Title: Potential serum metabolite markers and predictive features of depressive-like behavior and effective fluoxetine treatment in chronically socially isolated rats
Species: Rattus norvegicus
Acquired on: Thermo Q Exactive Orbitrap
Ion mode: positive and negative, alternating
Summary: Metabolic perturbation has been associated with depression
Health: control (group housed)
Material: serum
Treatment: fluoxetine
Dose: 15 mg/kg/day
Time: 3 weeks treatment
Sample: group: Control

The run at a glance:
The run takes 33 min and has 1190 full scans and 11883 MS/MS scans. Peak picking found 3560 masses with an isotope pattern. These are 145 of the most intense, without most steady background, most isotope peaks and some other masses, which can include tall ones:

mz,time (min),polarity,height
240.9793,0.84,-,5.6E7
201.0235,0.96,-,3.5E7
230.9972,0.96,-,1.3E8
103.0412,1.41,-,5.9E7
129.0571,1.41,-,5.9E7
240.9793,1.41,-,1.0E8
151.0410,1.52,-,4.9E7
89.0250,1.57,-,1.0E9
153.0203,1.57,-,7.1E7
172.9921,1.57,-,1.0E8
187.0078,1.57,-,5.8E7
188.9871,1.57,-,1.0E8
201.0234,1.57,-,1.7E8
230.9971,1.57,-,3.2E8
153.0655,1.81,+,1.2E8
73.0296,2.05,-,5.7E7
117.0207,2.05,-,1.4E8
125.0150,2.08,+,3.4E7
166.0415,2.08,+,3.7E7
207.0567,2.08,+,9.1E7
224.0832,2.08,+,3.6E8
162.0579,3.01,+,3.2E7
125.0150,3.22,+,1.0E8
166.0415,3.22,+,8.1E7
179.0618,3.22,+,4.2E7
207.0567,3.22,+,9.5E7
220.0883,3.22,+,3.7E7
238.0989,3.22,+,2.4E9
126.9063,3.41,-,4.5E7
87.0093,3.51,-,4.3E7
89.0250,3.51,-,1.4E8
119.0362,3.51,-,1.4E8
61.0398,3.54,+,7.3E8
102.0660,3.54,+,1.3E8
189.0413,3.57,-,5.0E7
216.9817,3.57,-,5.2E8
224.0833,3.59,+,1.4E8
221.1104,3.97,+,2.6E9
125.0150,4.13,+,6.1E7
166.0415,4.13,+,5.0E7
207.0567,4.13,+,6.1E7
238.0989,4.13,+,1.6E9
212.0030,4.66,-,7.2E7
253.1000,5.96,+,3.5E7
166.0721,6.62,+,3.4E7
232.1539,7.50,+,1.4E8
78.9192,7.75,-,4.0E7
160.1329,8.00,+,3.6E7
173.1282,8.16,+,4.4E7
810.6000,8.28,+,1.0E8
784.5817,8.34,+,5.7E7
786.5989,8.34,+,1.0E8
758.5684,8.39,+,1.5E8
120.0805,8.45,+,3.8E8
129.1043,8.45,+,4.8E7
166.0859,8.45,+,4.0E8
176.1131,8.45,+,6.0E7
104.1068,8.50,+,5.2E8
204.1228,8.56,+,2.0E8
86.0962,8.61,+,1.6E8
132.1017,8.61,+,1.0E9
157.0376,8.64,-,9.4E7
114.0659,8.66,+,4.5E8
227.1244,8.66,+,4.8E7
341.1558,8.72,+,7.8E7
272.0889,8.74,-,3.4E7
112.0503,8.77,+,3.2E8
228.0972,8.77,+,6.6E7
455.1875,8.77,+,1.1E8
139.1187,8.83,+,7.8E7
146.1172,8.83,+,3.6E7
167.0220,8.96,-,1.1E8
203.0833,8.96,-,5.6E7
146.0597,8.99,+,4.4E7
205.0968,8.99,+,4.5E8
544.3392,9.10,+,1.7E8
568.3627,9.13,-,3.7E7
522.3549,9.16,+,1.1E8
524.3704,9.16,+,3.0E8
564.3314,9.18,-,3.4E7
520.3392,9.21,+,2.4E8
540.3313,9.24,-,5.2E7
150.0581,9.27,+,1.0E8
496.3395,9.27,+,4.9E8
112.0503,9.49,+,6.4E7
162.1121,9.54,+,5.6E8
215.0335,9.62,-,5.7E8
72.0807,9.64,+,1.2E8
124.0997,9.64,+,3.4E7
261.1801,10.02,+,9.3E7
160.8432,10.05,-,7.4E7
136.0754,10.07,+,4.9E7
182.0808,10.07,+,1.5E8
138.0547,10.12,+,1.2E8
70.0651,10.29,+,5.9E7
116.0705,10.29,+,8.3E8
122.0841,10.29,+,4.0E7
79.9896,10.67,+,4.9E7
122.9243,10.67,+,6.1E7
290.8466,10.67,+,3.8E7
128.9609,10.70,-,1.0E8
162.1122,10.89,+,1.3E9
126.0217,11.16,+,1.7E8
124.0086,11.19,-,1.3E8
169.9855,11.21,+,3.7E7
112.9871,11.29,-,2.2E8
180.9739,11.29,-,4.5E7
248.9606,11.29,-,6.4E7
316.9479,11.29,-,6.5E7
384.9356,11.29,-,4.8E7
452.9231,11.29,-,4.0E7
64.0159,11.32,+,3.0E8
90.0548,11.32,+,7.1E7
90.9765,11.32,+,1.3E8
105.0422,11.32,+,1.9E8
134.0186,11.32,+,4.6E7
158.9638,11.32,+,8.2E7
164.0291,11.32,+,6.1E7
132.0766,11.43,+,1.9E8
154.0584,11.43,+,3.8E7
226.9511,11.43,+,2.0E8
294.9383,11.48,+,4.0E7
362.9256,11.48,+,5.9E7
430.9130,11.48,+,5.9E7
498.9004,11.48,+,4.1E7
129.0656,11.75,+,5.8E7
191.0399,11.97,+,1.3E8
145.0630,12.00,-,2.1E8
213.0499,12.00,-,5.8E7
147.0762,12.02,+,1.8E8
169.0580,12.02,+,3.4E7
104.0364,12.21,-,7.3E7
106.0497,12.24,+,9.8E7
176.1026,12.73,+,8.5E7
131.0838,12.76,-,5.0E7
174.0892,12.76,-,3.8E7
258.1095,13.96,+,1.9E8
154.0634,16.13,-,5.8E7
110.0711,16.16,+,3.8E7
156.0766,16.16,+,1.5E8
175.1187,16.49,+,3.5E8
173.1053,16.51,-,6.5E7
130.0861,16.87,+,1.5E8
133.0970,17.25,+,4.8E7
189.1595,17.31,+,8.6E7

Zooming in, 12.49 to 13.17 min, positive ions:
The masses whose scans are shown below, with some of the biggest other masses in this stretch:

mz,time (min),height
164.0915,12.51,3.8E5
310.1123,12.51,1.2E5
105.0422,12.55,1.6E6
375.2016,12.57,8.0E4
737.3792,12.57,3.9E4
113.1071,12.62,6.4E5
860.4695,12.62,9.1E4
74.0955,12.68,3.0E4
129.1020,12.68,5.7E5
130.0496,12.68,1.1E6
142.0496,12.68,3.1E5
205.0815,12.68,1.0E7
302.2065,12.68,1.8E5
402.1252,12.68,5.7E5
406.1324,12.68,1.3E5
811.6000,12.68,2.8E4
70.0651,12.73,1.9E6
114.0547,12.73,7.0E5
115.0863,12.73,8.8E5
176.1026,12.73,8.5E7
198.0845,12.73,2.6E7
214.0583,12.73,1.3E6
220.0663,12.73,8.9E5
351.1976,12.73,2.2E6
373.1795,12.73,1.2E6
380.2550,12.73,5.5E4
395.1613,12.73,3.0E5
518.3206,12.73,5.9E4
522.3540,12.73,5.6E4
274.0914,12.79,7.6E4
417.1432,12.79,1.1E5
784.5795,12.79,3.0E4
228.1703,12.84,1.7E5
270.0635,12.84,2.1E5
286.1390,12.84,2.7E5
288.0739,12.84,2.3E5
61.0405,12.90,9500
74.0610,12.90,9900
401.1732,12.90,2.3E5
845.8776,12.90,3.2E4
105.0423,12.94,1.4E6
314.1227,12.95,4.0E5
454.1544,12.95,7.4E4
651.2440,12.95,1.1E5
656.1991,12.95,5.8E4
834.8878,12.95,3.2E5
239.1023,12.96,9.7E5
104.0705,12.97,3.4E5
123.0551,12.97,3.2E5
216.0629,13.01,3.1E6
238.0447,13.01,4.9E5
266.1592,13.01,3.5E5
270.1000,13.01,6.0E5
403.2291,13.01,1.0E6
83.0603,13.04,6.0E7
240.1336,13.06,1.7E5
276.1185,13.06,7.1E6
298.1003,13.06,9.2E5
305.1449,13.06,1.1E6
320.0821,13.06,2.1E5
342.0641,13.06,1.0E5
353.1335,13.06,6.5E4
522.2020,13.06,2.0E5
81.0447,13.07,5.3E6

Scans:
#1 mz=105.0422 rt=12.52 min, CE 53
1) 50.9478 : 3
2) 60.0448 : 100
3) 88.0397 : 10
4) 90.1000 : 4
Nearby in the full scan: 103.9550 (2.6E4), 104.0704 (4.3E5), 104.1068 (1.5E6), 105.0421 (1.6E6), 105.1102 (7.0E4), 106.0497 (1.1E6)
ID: Best ion formula, uncertain: C4H6N2Na+. Another ion of the same compound would help confirm this. Some main peaks are unassigned, so the spectrum may be mixed.

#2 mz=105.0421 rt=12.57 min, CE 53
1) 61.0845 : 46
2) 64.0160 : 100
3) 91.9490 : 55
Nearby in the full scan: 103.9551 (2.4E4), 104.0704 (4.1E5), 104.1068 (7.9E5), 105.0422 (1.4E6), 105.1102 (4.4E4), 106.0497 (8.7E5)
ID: Ion formula C4H6N2Na+; adduct and structure open. Another ion of the same compound would help confirm this.

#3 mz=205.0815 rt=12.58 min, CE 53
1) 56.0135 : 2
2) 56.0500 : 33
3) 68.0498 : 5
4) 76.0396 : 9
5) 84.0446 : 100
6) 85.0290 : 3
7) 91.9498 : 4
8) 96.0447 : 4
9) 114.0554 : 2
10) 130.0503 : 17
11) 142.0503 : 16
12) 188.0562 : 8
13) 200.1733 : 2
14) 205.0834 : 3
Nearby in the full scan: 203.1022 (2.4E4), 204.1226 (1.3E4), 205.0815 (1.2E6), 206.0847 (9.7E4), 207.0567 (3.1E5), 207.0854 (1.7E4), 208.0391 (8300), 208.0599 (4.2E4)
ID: C7H12N2O5, seen as [M+H]+. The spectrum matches Glutamylglycine, NC(CCC(=O)NCC(=O)O)C(=O)O (MSI level 2). Class: Organic acids and derivatives / Carboxylic acids and derivatives.
Annotated peaks: 56.0135 C2H2NO+; 56.0500 C3H6N+; 68.0498 C4H6N+; 76.0396 C2H6NO2+; 84.0446 C4H6NO+; 85.0290 C4H5O2+; 96.0447 C5H6NO+; 114.0554 C5H8NO2+ loss of C2H5NO3; 130.0503 C5H8NO3+ loss of C2H5NO2; 142.0503 C6H8NO3+ loss of CH5NO2; 188.0562 C7H10NO5+ loss of NH3; 205.0834 C7H13N2O5+ precursor

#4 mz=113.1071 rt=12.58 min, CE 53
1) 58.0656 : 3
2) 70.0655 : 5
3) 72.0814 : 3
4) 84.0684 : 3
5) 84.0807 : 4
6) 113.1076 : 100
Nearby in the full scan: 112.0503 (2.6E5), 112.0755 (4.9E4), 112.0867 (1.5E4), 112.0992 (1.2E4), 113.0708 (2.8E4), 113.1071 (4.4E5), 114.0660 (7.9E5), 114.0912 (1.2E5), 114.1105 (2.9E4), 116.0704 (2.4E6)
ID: Ion formula C6H13N2+; adduct and structure open. (p = 1.00).
Annotated peaks: 58.0656 C3H8N+ loss of C3H5N; 70.0655 C4H8N+ loss of C2H5N; 72.0814 C4H10N+ loss of C2H3N; 84.0807 C5H10N+ loss of CH3N; 113.1076 C6H13N2+ precursor

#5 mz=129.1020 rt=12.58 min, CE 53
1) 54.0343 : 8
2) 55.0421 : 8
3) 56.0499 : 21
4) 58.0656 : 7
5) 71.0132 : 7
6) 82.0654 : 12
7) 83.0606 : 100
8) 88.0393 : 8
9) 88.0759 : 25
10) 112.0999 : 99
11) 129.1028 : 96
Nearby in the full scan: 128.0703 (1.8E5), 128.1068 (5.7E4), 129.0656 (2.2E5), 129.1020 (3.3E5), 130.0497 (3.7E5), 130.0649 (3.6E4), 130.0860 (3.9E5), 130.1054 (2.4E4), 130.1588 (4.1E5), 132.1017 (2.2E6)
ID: Ion formula C6H13N2O+; adduct and structure open. (p = 0.97).
Annotated peaks: 54.0343 C3H4N+ loss of C3H9NO; 56.0499 C3H6N+ loss of C3H7NO; 58.0656 C3H8N+ loss of C3H5NO; 82.0654 C5H8N+ loss of CH5NO; 83.0606 C4H7N2+ loss of C2H6O; 88.0759 C4H10NO+ loss of C2H3N; 129.1028 C6H13N2O+ precursor

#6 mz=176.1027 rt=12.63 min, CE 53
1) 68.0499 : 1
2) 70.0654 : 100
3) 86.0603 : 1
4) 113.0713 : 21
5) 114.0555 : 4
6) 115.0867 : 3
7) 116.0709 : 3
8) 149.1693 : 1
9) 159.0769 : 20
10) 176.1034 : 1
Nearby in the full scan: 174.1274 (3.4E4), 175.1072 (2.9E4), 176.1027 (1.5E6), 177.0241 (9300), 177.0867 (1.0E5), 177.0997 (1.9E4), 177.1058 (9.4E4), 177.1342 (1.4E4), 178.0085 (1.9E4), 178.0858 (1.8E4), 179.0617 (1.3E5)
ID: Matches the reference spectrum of Citrulline. Formula C6H13N3O3, ion [M+H]+, structure N=C(O)NCCCC(N)C(=O)O.
Annotated peaks: 68.0499 C4H6N+; 70.0654 C4H8N+; 86.0603 C4H8NO+ loss of C2H6N2O2; 113.0713 C5H9N2O+ loss of CH5NO2; 114.0555 C5H8NO2+ loss of CH6N2O; 115.0867 C5H11N2O+ loss of CH3NO2; 116.0709 C5H10NO2+ from *CCCC(N)C(=O)O; 159.0769 C6H11N2O3+ loss of NH3; 176.1034 C6H14N3O3+ precursor

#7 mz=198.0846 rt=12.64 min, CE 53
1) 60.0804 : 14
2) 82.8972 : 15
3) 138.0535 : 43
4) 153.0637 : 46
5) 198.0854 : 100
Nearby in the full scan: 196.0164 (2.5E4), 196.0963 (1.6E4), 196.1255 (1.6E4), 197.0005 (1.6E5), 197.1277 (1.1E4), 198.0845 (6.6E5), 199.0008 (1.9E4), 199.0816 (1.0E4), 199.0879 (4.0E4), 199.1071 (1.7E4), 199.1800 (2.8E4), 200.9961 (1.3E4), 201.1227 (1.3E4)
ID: Comes out with scan 6, and together they fit one molecule, C6H13N3O3, as [M+H]+ there and [M+Na]+ here. [M+Na]+ of C6H13N3O3; a weak lead is Citrulline, NC(=O)NCCCC(N)C(=O)O or something close to it. (p = 0.52). Class: Carboxylic acids and derivatives.
Structure candidates for C6H13N3O3 [M+Na]+, most likely first: Citrulline, NC(=O)NCCCC(N)C(=O)O 41%; none of these 59%
Annotated peaks: 60.0804 C3H10N+; 138.0535 C5H9NNaO2+ loss of CH4N2O; 153.0637 C5H10N2NaO2+ loss of CH3NO; 198.0854 C6H13N3NaO3+ precursor

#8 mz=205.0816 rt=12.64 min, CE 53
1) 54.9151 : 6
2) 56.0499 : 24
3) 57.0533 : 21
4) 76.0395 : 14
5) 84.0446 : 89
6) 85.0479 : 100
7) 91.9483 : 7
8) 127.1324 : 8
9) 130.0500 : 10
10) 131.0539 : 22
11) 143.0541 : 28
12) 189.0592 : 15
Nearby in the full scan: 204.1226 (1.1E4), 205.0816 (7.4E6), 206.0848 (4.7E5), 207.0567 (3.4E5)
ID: Ion C7H13N2O5+, likely [M+H]+ of C7H12N2O5; structure open. Some main peaks are unassigned, so the spectrum may be mixed.

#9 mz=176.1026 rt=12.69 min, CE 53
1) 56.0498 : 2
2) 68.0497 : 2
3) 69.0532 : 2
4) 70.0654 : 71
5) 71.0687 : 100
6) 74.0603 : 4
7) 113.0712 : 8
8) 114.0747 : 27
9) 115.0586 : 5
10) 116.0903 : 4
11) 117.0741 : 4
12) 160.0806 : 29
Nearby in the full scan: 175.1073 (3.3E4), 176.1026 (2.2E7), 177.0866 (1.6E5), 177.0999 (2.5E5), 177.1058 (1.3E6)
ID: Likely Citrulline, NC(=O)NCCCC(N)C(=O)O (C6H13N3O3, [M+H]+). Some main peaks are unassigned, so the spectrum may be mixed.

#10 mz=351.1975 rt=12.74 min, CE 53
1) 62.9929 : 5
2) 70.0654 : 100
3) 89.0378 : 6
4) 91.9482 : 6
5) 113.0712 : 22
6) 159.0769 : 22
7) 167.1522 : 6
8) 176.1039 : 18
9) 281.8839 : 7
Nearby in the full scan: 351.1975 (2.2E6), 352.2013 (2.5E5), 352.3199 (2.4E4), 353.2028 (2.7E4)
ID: Elutes with scan 6, and the two masses fit one molecule, C6H13N3O3, as [M+H]+ there and [2M+H]+ here. The ion is then C12H27N6O6+.
Annotated peaks: 70.0654 C4H8N+; 113.0712 C5H9N2O+; 159.0769 C6H11N2O3+; 176.1039 C6H14N3O3+

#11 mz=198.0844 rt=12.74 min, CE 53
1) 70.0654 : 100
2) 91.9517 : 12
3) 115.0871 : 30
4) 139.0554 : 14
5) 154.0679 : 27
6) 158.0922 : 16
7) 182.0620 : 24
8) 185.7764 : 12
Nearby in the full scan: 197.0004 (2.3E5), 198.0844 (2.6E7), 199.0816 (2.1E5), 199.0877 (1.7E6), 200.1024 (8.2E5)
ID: Elutes with scan 6, and the two masses fit one molecule, C6H13N3O3, as [M+H]+ there and [M+Na]+ here. Likely Citrulline, NC(=O)NCCCC(N)C(=O)O (C6H13N3O3, [M+Na]+). (p = 0.80). Class: Carboxylic acids and derivatives. Another ion of the same compound would help confirm this.
Annotated peaks: 70.0654 C4H8N+; 115.0871 C5H11N2O+ loss of CH2NNaO2; 158.0922 C6H12N3O2+ loss of HNaO

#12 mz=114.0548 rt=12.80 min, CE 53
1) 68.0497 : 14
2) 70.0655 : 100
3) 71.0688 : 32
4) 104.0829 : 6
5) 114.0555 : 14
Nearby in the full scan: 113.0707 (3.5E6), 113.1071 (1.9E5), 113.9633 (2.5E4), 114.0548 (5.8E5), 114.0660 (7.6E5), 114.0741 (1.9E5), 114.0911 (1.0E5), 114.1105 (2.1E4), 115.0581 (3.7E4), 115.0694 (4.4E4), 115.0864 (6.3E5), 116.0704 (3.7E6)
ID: Ion C5H8NO2+, likely [M+H]+ of C5H7NO2; structure open. (p = 0.96).
Structure candidates for C5H7NO2 [M+H]+, most likely first: 3,4-Dihydro-2H-pyrrole-5-carboxylic acid, O=C(O)C1=NCCC1 24%; 6-oxa-1-azabicyclo[3.2.0]heptan-7-one, O=C1OC2CCCN12 5%; none of these 71%
Annotated peaks: 68.0497 C4H6N+ loss of CH2O2; 70.0655 C4H8N+ loss of CO2; 114.0555 C5H8NO2+ precursor

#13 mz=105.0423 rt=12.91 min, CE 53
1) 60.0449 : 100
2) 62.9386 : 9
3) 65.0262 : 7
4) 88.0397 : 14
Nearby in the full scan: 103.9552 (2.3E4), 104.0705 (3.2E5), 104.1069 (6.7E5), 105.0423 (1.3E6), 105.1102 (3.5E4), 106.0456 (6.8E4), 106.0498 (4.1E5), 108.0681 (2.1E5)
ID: Ion formula C4H6N2Na+; adduct and structure open. Another ion of the same compound would help confirm this. Some main peaks are unassigned, so the spectrum may be mixed.

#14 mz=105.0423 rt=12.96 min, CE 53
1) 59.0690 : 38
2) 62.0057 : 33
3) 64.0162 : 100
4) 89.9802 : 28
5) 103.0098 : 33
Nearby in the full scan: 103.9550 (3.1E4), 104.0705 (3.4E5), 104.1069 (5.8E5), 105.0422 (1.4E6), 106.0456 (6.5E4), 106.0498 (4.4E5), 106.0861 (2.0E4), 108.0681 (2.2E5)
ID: Best ion formula, uncertain: C4H6N2Na+. Another ion of the same compound would help confirm this.

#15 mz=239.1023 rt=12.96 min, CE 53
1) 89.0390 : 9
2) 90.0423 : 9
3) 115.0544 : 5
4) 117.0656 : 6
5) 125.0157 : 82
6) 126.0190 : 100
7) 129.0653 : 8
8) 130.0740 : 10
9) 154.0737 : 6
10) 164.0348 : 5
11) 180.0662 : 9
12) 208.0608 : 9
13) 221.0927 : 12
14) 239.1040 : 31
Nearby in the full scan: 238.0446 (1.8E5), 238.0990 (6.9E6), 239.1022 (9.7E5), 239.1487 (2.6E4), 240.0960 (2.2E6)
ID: Ion formula C13H17ClNO+; adduct and structure open. What was isolated is the M+1 isotope of that ion.

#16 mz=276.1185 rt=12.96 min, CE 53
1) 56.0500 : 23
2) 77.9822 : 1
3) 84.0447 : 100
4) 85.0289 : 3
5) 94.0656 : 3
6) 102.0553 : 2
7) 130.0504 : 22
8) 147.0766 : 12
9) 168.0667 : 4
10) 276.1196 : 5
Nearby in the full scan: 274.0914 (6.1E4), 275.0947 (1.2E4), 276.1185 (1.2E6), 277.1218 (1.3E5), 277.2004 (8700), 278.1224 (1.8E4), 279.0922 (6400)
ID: [M+H]+ of C10H17N3O6; best candidate, uncertain: gamma-Glutamylglutamine, NC(=O)CCC(NC(=O)CCC(N)C(=O)O)C(=O)O. (p = 0.70).
Structure candidates for C10H17N3O6 [M+H]+, most likely first: gamma-Glutamylglutamine, NC(=O)CCC(NC(=O)CCC(N)C(=O)O)C(=O)O 70%; Gln-Glu, NC(=O)CCC(N)C(=O)NC(CCC(=O)O)C(=O)O 4%; none of these 26%
Annotated peaks: 56.0500 C3H6N+; 84.0447 C4H6NO+; 130.0504 C5H8NO3+; 147.0766 C5H11N2O3+; 276.1196 C10H18N3O6+ precursor

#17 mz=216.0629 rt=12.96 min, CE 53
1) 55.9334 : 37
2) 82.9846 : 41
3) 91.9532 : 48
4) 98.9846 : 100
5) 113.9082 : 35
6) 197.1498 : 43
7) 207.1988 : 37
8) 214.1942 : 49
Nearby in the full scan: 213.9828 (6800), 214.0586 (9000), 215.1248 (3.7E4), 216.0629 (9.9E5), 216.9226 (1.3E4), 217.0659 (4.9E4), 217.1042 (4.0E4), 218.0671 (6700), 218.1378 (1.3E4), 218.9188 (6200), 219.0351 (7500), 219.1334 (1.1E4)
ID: Ion formula C5H15NO6P+; adduct and structure open. This scan alone may not settle the call. Some main peaks are unassigned, so the spectrum may be mixed.

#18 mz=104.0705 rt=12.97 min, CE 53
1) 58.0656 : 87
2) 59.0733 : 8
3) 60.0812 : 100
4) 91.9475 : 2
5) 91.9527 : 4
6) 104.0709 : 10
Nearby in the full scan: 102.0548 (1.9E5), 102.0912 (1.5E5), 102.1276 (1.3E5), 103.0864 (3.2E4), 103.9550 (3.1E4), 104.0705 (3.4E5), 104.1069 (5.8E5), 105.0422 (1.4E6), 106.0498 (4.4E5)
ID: Ion C4H10NO2+, likely [M+H]+ of C4H9NO2; structure open. (p = 0.74) The spectrum may be mixed.
Annotated peaks: 58.0656 C3H8N+ loss of CH2O2; 60.0812 C3H10N+ loss of CO2; 104.0709 C4H10NO2+ precursor

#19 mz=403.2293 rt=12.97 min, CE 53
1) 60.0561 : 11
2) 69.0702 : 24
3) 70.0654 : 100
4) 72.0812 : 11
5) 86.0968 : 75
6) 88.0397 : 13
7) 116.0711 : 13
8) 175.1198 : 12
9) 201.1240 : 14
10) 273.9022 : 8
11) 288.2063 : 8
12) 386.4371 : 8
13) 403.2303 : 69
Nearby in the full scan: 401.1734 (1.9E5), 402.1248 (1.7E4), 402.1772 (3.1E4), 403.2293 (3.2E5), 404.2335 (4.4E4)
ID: [M+H]+ of C16H30N6O6; a weak lead is Asp-Ile-Arg, CCC(C)C(NC(=O)C(N)CC(=O)O)C(=O)NC(CCCN=C(N)N)C(=O)O or something close to it. (p = 0.54). Class: Polypeptides.
Annotated peaks: 69.0702 C5H9+; 70.0654 C4H8N+; 72.0812 C4H10N+; 86.0968 C5H12N+; 88.0397 C3H6NO2+; 116.0711 C5H10NO2+; 175.1198 C6H15N4O2+; 201.1240 C9H17N2O3+; 403.2303 C16H31N6O6+ precursor

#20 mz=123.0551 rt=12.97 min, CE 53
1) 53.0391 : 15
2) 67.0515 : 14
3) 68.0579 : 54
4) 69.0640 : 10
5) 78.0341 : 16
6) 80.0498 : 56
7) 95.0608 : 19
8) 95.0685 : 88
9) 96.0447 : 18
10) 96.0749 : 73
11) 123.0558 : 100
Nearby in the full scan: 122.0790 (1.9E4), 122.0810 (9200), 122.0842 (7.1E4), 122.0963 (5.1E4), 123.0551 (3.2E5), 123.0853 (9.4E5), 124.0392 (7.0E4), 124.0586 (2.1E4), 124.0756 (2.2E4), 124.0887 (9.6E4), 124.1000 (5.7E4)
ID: Ion formula C6H7N2O+; adduct and structure open. The spectrum may be mixed.

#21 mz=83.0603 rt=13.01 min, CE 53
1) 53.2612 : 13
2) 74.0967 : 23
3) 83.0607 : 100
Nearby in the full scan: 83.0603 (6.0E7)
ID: Best ion formula, uncertain: C4H7N2+. This scan alone may not settle the call.

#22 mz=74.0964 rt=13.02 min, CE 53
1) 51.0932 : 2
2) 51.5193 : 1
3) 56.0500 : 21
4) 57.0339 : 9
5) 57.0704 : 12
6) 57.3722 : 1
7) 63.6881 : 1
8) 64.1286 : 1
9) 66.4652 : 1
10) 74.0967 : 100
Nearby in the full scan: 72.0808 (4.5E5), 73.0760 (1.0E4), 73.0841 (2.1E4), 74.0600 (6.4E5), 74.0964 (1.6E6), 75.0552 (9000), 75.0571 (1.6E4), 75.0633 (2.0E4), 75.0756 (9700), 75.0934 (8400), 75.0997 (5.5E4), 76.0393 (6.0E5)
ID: Best ion formula, uncertain: C4H12N+.

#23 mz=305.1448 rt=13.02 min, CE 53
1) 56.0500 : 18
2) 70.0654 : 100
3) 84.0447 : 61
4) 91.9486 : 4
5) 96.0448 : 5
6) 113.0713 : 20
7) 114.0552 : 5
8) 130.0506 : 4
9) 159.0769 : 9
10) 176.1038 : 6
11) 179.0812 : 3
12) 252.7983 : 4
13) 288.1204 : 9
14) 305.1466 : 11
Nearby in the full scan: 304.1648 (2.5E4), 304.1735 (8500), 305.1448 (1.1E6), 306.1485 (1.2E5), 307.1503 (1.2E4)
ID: Likely gamma-glutamylcitrulline, NC(=O)NCCCC(NC(=O)CCC(N)C(=O)O)C(=O)O (C11H20N4O6, [M+H]+). (p = 0.74).
Structure candidates for C11H20N4O6 [M+H]+, most likely first: gamma-glutamylcitrulline, NC(=O)NCCCC(NC(=O)CCC(N)C(=O)O)C(=O)O 74%; none of these 26%
Annotated peaks: 56.0500 C3H6N+; 70.0654 C4H8N+; 84.0447 C4H6NO+; 96.0448 C5H6NO+; 113.0713 C5H9N2O+; 114.0552 C5H8NO2+; 130.0506 C5H8NO3+ from *C(=O)CCC(N)C(=O)O; 159.0769 C6H11N2O3+ from *C(CCCNC(N)=O)C(=O)O; 176.1038 C6H14N3O3+ from *NC(CCCNC(N)=O)C(=O)O; 288.1204 C11H18N3O6+ loss of NH3; 305.1466 C11H21N4O6+ precursor

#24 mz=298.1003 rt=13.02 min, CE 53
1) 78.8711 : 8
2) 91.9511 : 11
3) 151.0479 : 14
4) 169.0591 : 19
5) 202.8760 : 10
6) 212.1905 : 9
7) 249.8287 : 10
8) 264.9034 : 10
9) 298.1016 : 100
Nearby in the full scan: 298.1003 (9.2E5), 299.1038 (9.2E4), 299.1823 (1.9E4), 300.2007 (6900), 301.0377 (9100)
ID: Elutes with scan 16, and the two masses fit one molecule, C10H17N3O6, as [M+H]+ there and [M+Na]+ here. The ion is then C10H17N3NaO6+.

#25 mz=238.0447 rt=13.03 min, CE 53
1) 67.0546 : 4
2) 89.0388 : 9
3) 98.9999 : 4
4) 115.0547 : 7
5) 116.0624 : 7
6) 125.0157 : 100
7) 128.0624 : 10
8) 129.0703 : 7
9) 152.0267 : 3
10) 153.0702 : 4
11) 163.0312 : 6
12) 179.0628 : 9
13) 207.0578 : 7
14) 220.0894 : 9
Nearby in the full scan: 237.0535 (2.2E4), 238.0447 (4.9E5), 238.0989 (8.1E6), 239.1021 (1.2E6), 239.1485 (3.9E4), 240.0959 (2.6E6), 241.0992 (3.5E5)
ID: Best ion formula, uncertain: C5H14NNaO6P+. Another ion of the same compound would help confirm this. Some main peaks are unassigned, so the spectrum may be mixed. The spectrum may be mixed.

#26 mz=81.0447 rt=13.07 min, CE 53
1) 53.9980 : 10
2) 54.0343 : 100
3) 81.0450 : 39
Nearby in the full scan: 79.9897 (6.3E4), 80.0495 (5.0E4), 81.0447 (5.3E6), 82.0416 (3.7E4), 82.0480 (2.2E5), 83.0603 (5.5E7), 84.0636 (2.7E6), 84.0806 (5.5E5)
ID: Ion C4H5N2+, likely [M+H]+ of C4H4N2; structure open. (p = 0.88).
Structure candidates for C4H4N2 [M+H]+, most likely first: Pyrimidine, c1cncnc1 29%; Pyridazine, c1ccnnc1 7%; Pyrazine, c1cnccn1 7%; none of these 57%
Annotated peaks: 54.0343 C3H4N+ loss of HCN; 81.0450 C4H5N2+ precursor

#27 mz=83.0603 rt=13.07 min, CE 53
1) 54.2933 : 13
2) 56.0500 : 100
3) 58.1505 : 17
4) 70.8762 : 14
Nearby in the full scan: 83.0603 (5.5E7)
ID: Ion C4H7N2+, likely [M+H]+ of C4H6N2; structure open. This scan alone may not settle the call. (p = 0.71).
Structure candidates for C4H6N2 [M+H]+, most likely first: Fomepizole, Cc1cn[nH]c1 33%; 1-Methylimidazole, Cn1ccnc1 12%; 4-methylimidazole, Cc1cnc[nH]1 5%; none of these 50%
Annotated peaks: 56.0500 C3H6N+ loss of HCN

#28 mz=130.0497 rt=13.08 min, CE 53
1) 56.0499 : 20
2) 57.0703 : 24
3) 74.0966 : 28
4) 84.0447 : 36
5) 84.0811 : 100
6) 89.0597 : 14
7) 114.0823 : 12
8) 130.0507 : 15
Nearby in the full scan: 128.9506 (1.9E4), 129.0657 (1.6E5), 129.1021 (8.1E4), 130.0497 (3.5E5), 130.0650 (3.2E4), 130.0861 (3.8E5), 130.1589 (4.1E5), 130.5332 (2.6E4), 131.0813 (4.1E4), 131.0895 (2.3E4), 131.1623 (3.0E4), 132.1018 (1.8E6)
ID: This mass peaks at the same time as that of scan 3, which has this ion among its fragments, so it may be a piece formed before the scan. From this scan alone: Ion C5H8NO3+, likely [M+H]+ of C5H7NO3; structure open. The spectrum may be mixed.

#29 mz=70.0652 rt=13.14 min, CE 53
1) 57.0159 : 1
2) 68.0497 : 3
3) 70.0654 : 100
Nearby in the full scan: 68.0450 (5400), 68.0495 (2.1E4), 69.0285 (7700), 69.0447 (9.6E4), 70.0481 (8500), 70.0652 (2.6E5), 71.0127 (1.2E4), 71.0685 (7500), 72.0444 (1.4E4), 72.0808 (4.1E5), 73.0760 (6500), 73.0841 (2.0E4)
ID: This mass peaks at the same time as that of scan 6, which has this ion among its fragments, so it may be a piece formed before the scan. From this scan alone: Ion formula C4H8N+; adduct and structure open. Possibly formed in the source.

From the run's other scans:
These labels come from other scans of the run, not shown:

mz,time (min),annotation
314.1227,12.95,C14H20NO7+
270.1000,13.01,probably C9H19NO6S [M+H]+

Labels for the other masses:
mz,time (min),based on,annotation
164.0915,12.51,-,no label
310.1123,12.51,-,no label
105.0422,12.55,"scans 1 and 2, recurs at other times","tentatively C4H6N2Na+ (the spectrum may be mixed) (perhaps background, or a peak's tail)"
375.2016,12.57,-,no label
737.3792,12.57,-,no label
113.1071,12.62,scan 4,C6H13N2+
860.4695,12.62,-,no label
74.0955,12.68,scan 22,tentatively C4H12N+
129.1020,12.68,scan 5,C6H13N2O+
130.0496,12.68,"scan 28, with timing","C5H8NO3+, probably an in-source fragment of the molecule that gives 205.0815 (putatively Glutamylglycine)"
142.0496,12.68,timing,probably an in-source fragment of the molecule that gives 205.0815 (putatively Glutamylglycine)
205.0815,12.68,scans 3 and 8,"putatively Glutamylglycine, C7H12N2O5 [M+H]+"
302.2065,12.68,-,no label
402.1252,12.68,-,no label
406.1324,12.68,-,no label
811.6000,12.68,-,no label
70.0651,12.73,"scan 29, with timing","C4H8N+, probably an in-source fragment of the molecule that gives 176.1026 (putatively Citrulline)"
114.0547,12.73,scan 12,probably C5H7NO2 [M+H]+
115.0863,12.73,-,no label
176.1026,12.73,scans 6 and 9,"putatively Citrulline, C6H13N3O3 [M+H]+"
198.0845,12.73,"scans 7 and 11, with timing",probably [M+Na]+ of the molecule that gives 176.1026 (putatively Citrulline)
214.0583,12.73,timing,probably [M+K]+ of the molecule that gives 176.1026 (putatively Citrulline)
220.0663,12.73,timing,probably [M+2Na-H]+ of the molecule that gives 176.1026 (putatively Citrulline)
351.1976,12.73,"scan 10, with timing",probably [2M+H]+ of the molecule that gives 176.1026 (putatively Citrulline)
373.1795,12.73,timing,probably [2M+Na]+ of the molecule that gives 176.1026 (putatively Citrulline)
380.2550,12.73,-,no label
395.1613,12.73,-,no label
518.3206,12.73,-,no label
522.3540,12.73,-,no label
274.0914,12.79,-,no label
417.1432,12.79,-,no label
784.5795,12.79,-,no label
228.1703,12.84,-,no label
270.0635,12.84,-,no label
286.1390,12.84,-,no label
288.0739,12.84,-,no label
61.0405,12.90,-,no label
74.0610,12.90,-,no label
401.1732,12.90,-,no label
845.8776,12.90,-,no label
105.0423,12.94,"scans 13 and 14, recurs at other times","probably C4H6N2Na+ (the spectrum may be mixed) (perhaps background, or a peak's tail)"
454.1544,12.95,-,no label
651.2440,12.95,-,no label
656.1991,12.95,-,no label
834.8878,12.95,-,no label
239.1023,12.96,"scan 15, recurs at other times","perhaps an isotope peak of C13H17ClNO+ (perhaps background, or a peak's tail)"
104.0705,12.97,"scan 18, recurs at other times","probably C4H9NO2 [M+H]+ (the spectrum may be mixed) (perhaps background, or a peak's tail)"
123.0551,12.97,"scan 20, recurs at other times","probably C6H7N2O+ (the spectrum may be mixed) (perhaps background, or a peak's tail)"
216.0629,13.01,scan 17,probably C5H15NO6P+ (the spectrum may be mixed)
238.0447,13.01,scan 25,tentatively C5H14NNaO6P+ (the spectrum may be mixed)
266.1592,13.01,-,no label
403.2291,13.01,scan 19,"tentatively Asp-Ile-Arg or an isomer, C16H30N6O6 [M+H]+"
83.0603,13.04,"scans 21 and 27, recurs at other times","probably C4H6N2 [M+H]+ (perhaps background, or a peak's tail)"
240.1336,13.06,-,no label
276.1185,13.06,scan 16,"tentatively gamma-Glutamylglutamine, C10H17N3O6 [M+H]+"
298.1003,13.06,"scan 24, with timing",probably [M+Na]+ of the molecule that gives 276.1185 (tentatively gamma-Glutamylglutamine)
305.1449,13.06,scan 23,"likely gamma-glutamylcitrulline, C11H20N4O6 [M+H]+"
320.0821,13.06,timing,probably [M+2Na-H]+ of the molecule that gives 276.1185 (tentatively gamma-Glutamylglutamine)
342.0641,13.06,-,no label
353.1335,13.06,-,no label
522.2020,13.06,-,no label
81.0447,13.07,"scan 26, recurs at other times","probably C4H4N2 [M+H]+ (perhaps background, or a peak's tail)"

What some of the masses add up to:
- At 12.68 min, 3 masses probably come from one molecule, putatively Glutamylglycine (C7H12N2O5): 205.0815 [M+H]+, 130.0496 fragment and 142.0496 fragment.
- At 12.73 min, 7 masses probably come from one molecule, putatively Citrulline (C6H13N3O3): 176.1026 [M+H]+, 198.0845 [M+Na]+, 214.0583 [M+K]+, 220.0663 [M+2Na-H]+, 351.1976 [2M+H]+, 373.1795 [2M+Na]+ and 70.0651 fragment.
- At 13.06 min, 3 masses probably come from one molecule, tentatively gamma-Glutamylglutamine (C10H17N3O6): 276.1185 [M+H]+, 298.1003 [M+Na]+ and 320.0821 [M+2Na-H]+.